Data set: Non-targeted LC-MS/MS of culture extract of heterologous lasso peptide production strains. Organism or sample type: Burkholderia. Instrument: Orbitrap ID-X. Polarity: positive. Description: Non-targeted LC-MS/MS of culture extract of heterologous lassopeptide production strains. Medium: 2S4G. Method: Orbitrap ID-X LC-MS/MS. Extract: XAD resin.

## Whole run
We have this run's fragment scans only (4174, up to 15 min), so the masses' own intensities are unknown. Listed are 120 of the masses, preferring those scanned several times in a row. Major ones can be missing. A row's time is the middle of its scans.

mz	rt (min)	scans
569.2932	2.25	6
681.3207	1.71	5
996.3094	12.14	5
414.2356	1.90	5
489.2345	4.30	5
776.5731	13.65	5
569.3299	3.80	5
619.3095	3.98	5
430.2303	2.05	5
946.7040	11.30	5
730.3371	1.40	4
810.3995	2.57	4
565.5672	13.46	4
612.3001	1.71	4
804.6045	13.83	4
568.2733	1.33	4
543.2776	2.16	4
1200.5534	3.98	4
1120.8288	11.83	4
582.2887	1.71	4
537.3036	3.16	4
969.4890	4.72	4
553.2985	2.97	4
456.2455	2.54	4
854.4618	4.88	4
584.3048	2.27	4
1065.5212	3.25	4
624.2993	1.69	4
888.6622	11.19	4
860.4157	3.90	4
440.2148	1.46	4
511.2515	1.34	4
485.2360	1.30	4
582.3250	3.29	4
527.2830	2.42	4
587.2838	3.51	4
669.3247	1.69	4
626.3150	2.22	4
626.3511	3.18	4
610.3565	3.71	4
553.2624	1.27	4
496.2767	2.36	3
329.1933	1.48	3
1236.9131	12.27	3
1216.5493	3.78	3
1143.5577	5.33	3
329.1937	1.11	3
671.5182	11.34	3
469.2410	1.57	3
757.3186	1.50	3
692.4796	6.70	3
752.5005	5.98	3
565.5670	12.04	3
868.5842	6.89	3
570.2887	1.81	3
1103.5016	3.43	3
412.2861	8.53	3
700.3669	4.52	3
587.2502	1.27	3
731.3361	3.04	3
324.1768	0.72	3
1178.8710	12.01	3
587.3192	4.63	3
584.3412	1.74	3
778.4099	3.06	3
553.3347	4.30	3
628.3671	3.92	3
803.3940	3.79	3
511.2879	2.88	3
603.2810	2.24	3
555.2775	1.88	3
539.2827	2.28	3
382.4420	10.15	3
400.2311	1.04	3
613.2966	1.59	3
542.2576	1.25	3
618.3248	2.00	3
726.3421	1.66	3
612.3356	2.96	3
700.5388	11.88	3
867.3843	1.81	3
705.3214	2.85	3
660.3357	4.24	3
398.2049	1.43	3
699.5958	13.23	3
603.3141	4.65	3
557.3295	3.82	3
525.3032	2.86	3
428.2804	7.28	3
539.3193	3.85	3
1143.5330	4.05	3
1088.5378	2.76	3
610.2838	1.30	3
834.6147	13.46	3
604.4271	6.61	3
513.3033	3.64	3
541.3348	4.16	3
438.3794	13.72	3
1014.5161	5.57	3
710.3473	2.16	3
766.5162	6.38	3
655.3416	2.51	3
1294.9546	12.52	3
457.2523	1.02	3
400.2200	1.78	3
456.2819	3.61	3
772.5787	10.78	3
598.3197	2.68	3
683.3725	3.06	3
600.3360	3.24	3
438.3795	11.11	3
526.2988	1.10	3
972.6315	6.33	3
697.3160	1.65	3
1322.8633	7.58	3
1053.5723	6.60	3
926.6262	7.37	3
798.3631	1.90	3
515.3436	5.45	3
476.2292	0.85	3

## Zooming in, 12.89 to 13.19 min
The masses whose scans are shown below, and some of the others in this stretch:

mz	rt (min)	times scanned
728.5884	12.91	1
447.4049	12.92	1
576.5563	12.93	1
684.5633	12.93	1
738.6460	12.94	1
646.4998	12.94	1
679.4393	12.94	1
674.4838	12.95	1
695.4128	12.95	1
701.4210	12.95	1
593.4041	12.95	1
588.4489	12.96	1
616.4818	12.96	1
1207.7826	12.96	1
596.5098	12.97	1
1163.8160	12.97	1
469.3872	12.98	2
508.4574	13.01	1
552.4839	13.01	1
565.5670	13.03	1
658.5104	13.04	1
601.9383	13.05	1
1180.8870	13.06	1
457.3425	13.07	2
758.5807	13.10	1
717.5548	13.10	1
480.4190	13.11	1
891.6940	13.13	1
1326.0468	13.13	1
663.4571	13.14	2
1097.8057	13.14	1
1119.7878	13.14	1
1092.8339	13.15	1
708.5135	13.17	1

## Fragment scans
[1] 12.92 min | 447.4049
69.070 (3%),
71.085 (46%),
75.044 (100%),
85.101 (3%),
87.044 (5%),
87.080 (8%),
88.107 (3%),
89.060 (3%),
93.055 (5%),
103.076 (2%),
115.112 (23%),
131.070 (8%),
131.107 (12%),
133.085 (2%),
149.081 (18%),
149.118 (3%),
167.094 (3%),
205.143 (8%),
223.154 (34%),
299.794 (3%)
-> Ion C26H55O5+, likely [M+H]+ of C26H54O5; structure open. Confidence 0.98.
Annotated peaks:
- 71.085 = C5H11+
- 75.044 = C3H7O2+
- 87.044 = C4H7O2+
- 87.080 = C5H11O+
- 93.055 = C3H9O3+
- 115.112 = C7H15O+
- 131.070 = C6H11O3+
- 131.107 = C7H15O2+
- 149.081 = C6H13O4+
- 205.143 = C10H21O4+
- 223.154 = C10H23O5+

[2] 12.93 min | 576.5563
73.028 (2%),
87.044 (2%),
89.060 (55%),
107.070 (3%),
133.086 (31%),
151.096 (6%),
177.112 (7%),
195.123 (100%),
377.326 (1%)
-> Ion C34H74NO5+, likely [M+NH4]+ of C34H70O5; structure open. Confidence 0.87.
Ranked candidates for C34H70O5 [M+NH4]+:
- CCCCCCCCCCCCCCCCCCCCCCCCCCOCCOCCOCCOCCO (in silico) 0.17
- CCCCCCCCCCCCCOCCOCCOCCOCCOCCCCCCCCCCCCC 0.07
- other 0.76
Annotated peaks:
- 151.096 = C6H15O4+
- 195.123 = C8H19O5+

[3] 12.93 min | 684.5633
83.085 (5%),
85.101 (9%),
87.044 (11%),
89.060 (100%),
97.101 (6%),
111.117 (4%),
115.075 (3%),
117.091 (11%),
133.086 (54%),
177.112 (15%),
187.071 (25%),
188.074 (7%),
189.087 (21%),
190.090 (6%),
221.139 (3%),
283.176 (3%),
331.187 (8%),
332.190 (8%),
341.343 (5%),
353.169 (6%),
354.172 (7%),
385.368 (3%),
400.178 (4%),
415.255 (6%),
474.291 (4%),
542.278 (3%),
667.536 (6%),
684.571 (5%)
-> Tentatively CCCCCCCCCCCCCCCCCCOCCOCCOCCOCCOCCOCCOCCOCCOCCO or a related isomer (C36H74O10, [M+NH4]+). Confidence 0.52. Class: Organooxygen compounds.
Ranked candidates for C36H74O10 [M+NH4]+:
- CCCCCCCCCCCCCCCCCCOCCOCCOCCOCCOCCOCCOCCOCCOCCO 0.16
- other 0.84
Annotated peaks:
- 83.085 = C6H11+
- 85.101 = C6H13+
- 87.044 = C4H7O2+
- 97.101 = C7H13+
- 117.091 = C6H13O2+
- 341.343 = C22H45O2+
- 415.255 = C18H39O10+
- 667.536 = C36H75O10+ (NH3 lost)

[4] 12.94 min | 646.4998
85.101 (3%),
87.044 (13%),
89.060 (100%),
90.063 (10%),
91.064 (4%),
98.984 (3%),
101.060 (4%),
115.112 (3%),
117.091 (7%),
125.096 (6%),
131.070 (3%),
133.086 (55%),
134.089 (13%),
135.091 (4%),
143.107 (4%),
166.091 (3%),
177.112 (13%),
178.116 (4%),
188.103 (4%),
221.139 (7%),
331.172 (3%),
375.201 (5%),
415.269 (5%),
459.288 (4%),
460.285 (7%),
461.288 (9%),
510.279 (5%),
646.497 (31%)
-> Small ions: 133.086 C6H13O3+, 125.096 C8H13O+, 89.060 C4H9O2+, 87.044 C4H7O2+. Possible markers: 133.086 (polyethylene glycol unit), 89.060 (polyethylene glycol unit).

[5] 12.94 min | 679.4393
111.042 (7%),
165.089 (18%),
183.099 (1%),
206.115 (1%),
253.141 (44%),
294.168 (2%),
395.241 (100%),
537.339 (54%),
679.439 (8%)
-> Ion C36H64NaO10+, likely [M+Na]+ of C36H64O10; structure open. This ion alone may not settle the call. Confidence 0.77.
Annotated peaks:
- 111.042 = C4H8NaO2+
- 165.089 = C8H14NaO2+
- 253.141 = C12H22NaO4+
- 395.241 = C20H36NaO6+
- 537.339 = C28H50NaO8+
- 679.439 = C36H64NaO10+ precursor

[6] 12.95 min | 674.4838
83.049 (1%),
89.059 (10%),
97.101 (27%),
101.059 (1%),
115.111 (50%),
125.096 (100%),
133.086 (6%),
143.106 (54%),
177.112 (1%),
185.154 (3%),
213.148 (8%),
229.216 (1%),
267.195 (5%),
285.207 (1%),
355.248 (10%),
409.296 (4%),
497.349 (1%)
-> Comes out with scan 5, and together they fit one molecule, C36H64O10, as [M+Na]+ there and [M+NH4]+ here. The ion is then C36H68NO10+.
Annotated peaks:
- 97.101 = C7H13+
- 115.111 = C7H15O+
- 125.096 = C8H13O+
- 143.106 = C8H15O2+
- 213.148 = C12H21O3+
- 267.195 = C16H27O3+
- 355.248 = C20H35O5+

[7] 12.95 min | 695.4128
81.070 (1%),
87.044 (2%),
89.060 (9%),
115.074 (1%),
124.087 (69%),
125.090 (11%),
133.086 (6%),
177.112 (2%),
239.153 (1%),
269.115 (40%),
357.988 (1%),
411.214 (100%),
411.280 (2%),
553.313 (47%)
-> Appears at about the same time as scan 5, and the two masses fit one molecule, C36H64O10, as [M+Na]+ there and [M+K]+ here. The ion is then C36H64KO10+.
Annotated peaks:
- 269.115 = C12H22KO4+
- 411.214 = C20H36KO6+
- 553.313 = C28H50KO8+

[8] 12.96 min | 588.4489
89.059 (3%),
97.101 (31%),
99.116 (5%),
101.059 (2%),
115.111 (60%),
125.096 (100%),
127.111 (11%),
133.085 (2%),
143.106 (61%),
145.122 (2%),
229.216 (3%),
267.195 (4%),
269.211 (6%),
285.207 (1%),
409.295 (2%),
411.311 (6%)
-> Tentative composition C32H62NO8+. Confidence 0.55.
Annotated peaks:
- 97.101 = C7H13+
- 99.116 = C7H15+
- 115.111 = C7H15O+
- 125.096 = C8H13O+
- 127.111 = C8H15O+
- 143.106 = C8H15O2+
- 269.211 = C16H29O3+
- 411.311 = C24H43O5+

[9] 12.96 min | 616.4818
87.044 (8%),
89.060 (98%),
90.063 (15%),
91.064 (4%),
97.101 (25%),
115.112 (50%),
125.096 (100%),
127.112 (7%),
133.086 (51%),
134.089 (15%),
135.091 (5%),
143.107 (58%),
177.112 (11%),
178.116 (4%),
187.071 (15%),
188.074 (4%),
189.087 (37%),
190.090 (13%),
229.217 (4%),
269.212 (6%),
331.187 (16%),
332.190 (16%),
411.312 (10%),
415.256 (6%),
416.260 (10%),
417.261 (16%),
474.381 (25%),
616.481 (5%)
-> Small ions: 143.107 C8H15O2+, 133.086 C6H13O3+, 127.112 C8H15O+, 125.096 C8H13O+, 115.112 C7H15O+, 97.101 C7H13+, 89.060 C4H9O2+, 87.044 C4H7O2+. Possible markers: 133.086 (polyethylene glycol unit), 89.060 (polyethylene glycol unit).

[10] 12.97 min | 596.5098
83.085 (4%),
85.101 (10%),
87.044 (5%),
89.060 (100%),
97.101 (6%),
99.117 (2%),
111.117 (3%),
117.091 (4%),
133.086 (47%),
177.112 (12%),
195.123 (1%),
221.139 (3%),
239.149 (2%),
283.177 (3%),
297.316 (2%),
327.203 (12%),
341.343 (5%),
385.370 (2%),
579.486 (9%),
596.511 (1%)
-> Ion C32H70NO8+, likely [M+NH4]+ of C32H66O8; structure open. Confidence 0.96.
Ranked candidates for C32H66O8 [M+NH4]+:
- CCCCCCCCCCCCCCCCCCOCCOCCOCCOCCOCCOCCOCCO 0.51
- other 0.49
Annotated peaks:
- 83.085 = C6H11+
- 85.101 = C6H13+
- 87.044 = C4H7O2+
- 97.101 = C7H13+
- 117.091 = C6H13O2+
- 327.203 = C14H31O8+
- 579.486 = C32H67O8+ (NH3 lost)
- 596.511 = C32H70NO8+ precursor

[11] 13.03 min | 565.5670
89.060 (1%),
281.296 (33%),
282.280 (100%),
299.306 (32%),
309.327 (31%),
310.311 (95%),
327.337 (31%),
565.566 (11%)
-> Likely N-[2-(hexadecanoylamino)ethyl]octadecanamide, CCCCCCCCCCCCCCCCCC(=O)NCCNC(=O)CCCCCCCCCCCCCCC or a close isomer (C36H72N2O2, [M+H]+). Confidence 0.73.
Annotated peaks:
- 281.296 = C18H37N2+
- 282.280 = C18H36NO+
- 299.306 = C18H39N2O+
- 309.327 = C20H41N2+
- 310.311 = C20H40NO+
- 327.337 = C20H43N2O+
- 565.566 = C36H73N2O2+ precursor

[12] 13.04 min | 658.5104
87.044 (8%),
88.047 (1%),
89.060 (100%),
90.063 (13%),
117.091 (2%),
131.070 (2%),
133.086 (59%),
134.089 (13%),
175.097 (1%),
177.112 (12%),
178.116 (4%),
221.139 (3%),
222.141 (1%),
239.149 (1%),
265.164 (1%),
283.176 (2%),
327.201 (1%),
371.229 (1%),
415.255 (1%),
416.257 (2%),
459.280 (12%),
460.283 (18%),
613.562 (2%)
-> Ion C33H72NO11+, likely [M+NH4]+ of C33H68O11; structure open. Confidence 0.75.
Ranked candidates for C33H68O11 [M+NH4]+:
- CCCCCCCCCCCC(C)OCCOCCOCCOCCOCCOCCOCCOCCOCCOCCO 0.21
- C13-Alcohol-10-ethoxylate, CCCCCCCCCCCCCOCCOCCOCCOCCOCCOCCOCCOCCOCCOCCO 0.17
- other 0.62
Annotated peaks:
- 87.044 = C4H7O2+
- 89.060 = C4H9O2+
- 133.086 = C6H13O3+
- 177.112 = C8H17O4+
- 459.280 = C20H43O11+

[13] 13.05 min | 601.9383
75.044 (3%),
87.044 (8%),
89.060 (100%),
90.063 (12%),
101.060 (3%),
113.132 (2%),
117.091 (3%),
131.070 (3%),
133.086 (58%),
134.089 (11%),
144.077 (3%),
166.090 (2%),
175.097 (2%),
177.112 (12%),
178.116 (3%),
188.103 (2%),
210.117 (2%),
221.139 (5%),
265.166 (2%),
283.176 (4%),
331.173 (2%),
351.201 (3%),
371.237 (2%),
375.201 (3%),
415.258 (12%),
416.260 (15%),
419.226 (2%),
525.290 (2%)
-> Small ions: 133.086 C6H13O3+, 89.060 C4H9O2+, 87.044 C4H7O2+. Possible markers: 133.086 (polyethylene glycol unit), 89.060 (polyethylene glycol unit).

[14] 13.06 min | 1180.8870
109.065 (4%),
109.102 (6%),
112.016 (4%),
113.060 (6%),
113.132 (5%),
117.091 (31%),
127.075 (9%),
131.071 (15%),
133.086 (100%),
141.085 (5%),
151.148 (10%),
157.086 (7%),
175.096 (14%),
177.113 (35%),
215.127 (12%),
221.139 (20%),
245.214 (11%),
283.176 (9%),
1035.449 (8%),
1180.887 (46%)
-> Small ions: 151.148 C11H19+, 133.086 C6H13O3+, 131.071 C6H11O3+, 117.091 C6H13O2+, 113.132 C8H17+, 113.060 C6H9O2+, 109.102 C8H13+. Possible markers: 133.086 (polyethylene glycol unit).

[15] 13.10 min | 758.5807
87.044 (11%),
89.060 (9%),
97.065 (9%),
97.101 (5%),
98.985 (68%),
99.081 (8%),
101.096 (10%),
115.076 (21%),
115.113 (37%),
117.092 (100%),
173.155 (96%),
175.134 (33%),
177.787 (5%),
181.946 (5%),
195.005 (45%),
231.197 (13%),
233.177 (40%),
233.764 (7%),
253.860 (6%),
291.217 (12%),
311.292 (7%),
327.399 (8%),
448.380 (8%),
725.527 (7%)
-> Small ions: 117.092 C6H13O2+, 115.113 C7H15O+, 115.076 C6H11O2+, 101.096 C6H13O+, 99.081 C6H11O+, 97.101 C7H13+, 97.065 C6H9O+, 89.060 C4H9O2+, 87.044 C4H7O2+.

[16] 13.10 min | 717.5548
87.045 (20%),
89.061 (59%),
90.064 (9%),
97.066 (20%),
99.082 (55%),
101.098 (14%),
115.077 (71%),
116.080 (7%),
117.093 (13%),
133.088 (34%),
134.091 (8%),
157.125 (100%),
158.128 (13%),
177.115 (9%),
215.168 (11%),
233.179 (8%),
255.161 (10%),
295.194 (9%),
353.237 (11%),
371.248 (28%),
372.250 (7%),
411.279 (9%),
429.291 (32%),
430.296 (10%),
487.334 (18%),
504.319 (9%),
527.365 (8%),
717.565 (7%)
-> Tentative composition C36H78NO12+. What was isolated is the M+1 isotope of that ion.

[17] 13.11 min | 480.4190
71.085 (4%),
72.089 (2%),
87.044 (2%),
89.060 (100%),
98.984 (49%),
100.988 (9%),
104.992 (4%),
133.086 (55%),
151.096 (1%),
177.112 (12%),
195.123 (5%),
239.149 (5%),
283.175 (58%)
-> Small ions: 133.086 C6H13O3+, 89.060 C4H9O2+. Possible markers: 133.086 (polyethylene glycol unit), 89.060 (polyethylene glycol unit).

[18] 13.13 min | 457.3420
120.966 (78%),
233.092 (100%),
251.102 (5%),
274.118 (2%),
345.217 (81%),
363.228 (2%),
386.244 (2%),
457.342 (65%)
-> Likely Tris(2-ethylhexyl)phosphate, CCCCC(CC)COP(=O)(OCC(CC)CCCC)OCC(CC)CCCC (C24H51O4P, [M+Na]+). Confidence 0.85. Class: Organic phosphoric acids and derivatives.
Ranked candidates for C24H51O4P [M+Na]+:
- Tris(2-ethylhexyl)phosphate, CCCCC(CC)COP(=O)(OCC(CC)CCCC)OCC(CC)CCCC 0.85
- trioctyl phosphate, CCCCCCCCOP(=O)(OCCCCCCCC)OCCCCCCCC 0.05
- other 0.10
Annotated peaks:
- 233.092 = C8H19NaO4P+
- 345.217 = C16H35NaO4P+
- 457.342 = C24H51NaO4P+ precursor

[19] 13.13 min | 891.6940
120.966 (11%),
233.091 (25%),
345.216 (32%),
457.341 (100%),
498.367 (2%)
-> Appears at about the same time as scan 18, and together they fit one molecule, C24H51O4P, as [M+Na]+ there and [2M+Na]+ here. That would make the ion C48H102NaO8P2+.
Annotated peaks:
- 233.091 = C8H19NaO4P+
- 345.216 = C16H35NaO4P+
- 457.341 = C24H51NaO4P+

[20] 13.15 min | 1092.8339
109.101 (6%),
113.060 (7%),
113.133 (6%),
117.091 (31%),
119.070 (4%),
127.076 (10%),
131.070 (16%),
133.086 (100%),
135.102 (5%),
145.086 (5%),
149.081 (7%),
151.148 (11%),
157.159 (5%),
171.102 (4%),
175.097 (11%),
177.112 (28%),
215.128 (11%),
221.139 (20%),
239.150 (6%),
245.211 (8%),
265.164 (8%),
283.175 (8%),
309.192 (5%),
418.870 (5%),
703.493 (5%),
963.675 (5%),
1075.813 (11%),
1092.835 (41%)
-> Small ions: 151.148 C11H19+, 133.086 C6H13O3+, 131.070 C6H11O3+, 117.091 C6H13O2+, 113.133 C8H17+, 113.060 C6H9O2+, 109.101 C8H13+. Possible markers: 133.086 (polyethylene glycol unit).

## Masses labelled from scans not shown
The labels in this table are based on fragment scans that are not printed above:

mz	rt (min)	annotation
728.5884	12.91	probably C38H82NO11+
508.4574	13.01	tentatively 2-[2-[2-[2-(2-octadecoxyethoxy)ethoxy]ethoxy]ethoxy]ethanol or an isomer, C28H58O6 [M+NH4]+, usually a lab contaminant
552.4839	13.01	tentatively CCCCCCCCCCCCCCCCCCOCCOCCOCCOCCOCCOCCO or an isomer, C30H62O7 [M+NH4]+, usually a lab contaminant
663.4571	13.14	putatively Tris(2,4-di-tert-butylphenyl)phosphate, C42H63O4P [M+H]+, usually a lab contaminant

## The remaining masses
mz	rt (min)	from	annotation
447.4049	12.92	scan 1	probably C26H54O5 [M+H]+
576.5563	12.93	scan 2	probably C34H70O5 [M+NH4]+
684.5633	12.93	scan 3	tentatively CCCCCCCCCCCCCCCCCCOCCOCCOCCOCCOCCOCCOCCOCCOCCO or an isomer, C36H74O10 [M+NH4]+, usually a lab contaminant
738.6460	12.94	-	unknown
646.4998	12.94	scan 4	unknown
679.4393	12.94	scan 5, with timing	probably [M+Na]+ of the molecule that gives 674.4838 (C36H64O10)
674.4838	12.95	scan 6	probably C36H64O10 [M+NH4]+
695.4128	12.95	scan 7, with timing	probably [M+K]+ of the molecule that gives 674.4838 (C36H64O10)
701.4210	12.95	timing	probably [M+2Na-H]+ of the molecule that gives 674.4838 (C36H64O10)
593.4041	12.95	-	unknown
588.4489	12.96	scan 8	tentatively C32H62NO8+
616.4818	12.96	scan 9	unknown
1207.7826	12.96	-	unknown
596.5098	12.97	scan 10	probably C32H66O8 [M+NH4]+
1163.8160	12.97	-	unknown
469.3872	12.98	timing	probably [M+Na]+ of the molecule that gives 447.4049 (C26H54O5)
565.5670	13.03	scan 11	likely N-[2-(hexadecanoylamino)ethyl]octadecanamide or an isomer, C36H72N2O2 [M+H]+, usually a lab contaminant
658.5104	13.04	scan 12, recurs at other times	probably C33H68O11 [M+NH4]+ (perhaps background, or a peak's tail)
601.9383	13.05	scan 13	unknown
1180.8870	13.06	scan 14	unknown
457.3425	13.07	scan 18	likely Tris(2-ethylhexyl)phosphate, C24H51O4P [M+Na]+, usually a lab contaminant
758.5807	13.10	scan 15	unknown
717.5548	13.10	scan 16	perhaps an isotope peak of C36H78NO12+
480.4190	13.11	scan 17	unknown
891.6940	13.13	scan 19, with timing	probably [2M+Na]+ of the molecule that gives 457.3425 (likely Tris(2-ethylhexyl)phosphate), usually a lab contaminant
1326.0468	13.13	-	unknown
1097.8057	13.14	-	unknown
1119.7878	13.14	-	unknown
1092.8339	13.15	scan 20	unknown
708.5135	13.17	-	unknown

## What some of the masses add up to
- At 12.92 min, 2 masses probably come from one molecule, C26H54O5: 447.4049 [M+H]+ and 469.3872 [M+Na]+.
- At 12.95 min, 4 masses probably come from one molecule, C36H64O10: 674.4838 [M+NH4]+, 679.4393 [M+Na]+, 695.4128 [M+K]+ and 701.4210 [M+2Na-H]+.
- At 13.07 min, 2 masses probably come from one molecule, likely Tris(2-ethylhexyl)phosphate (C24H51O4P), usually a lab contaminant: 457.3425 [M+Na]+ and 891.6940 [2M+Na]+.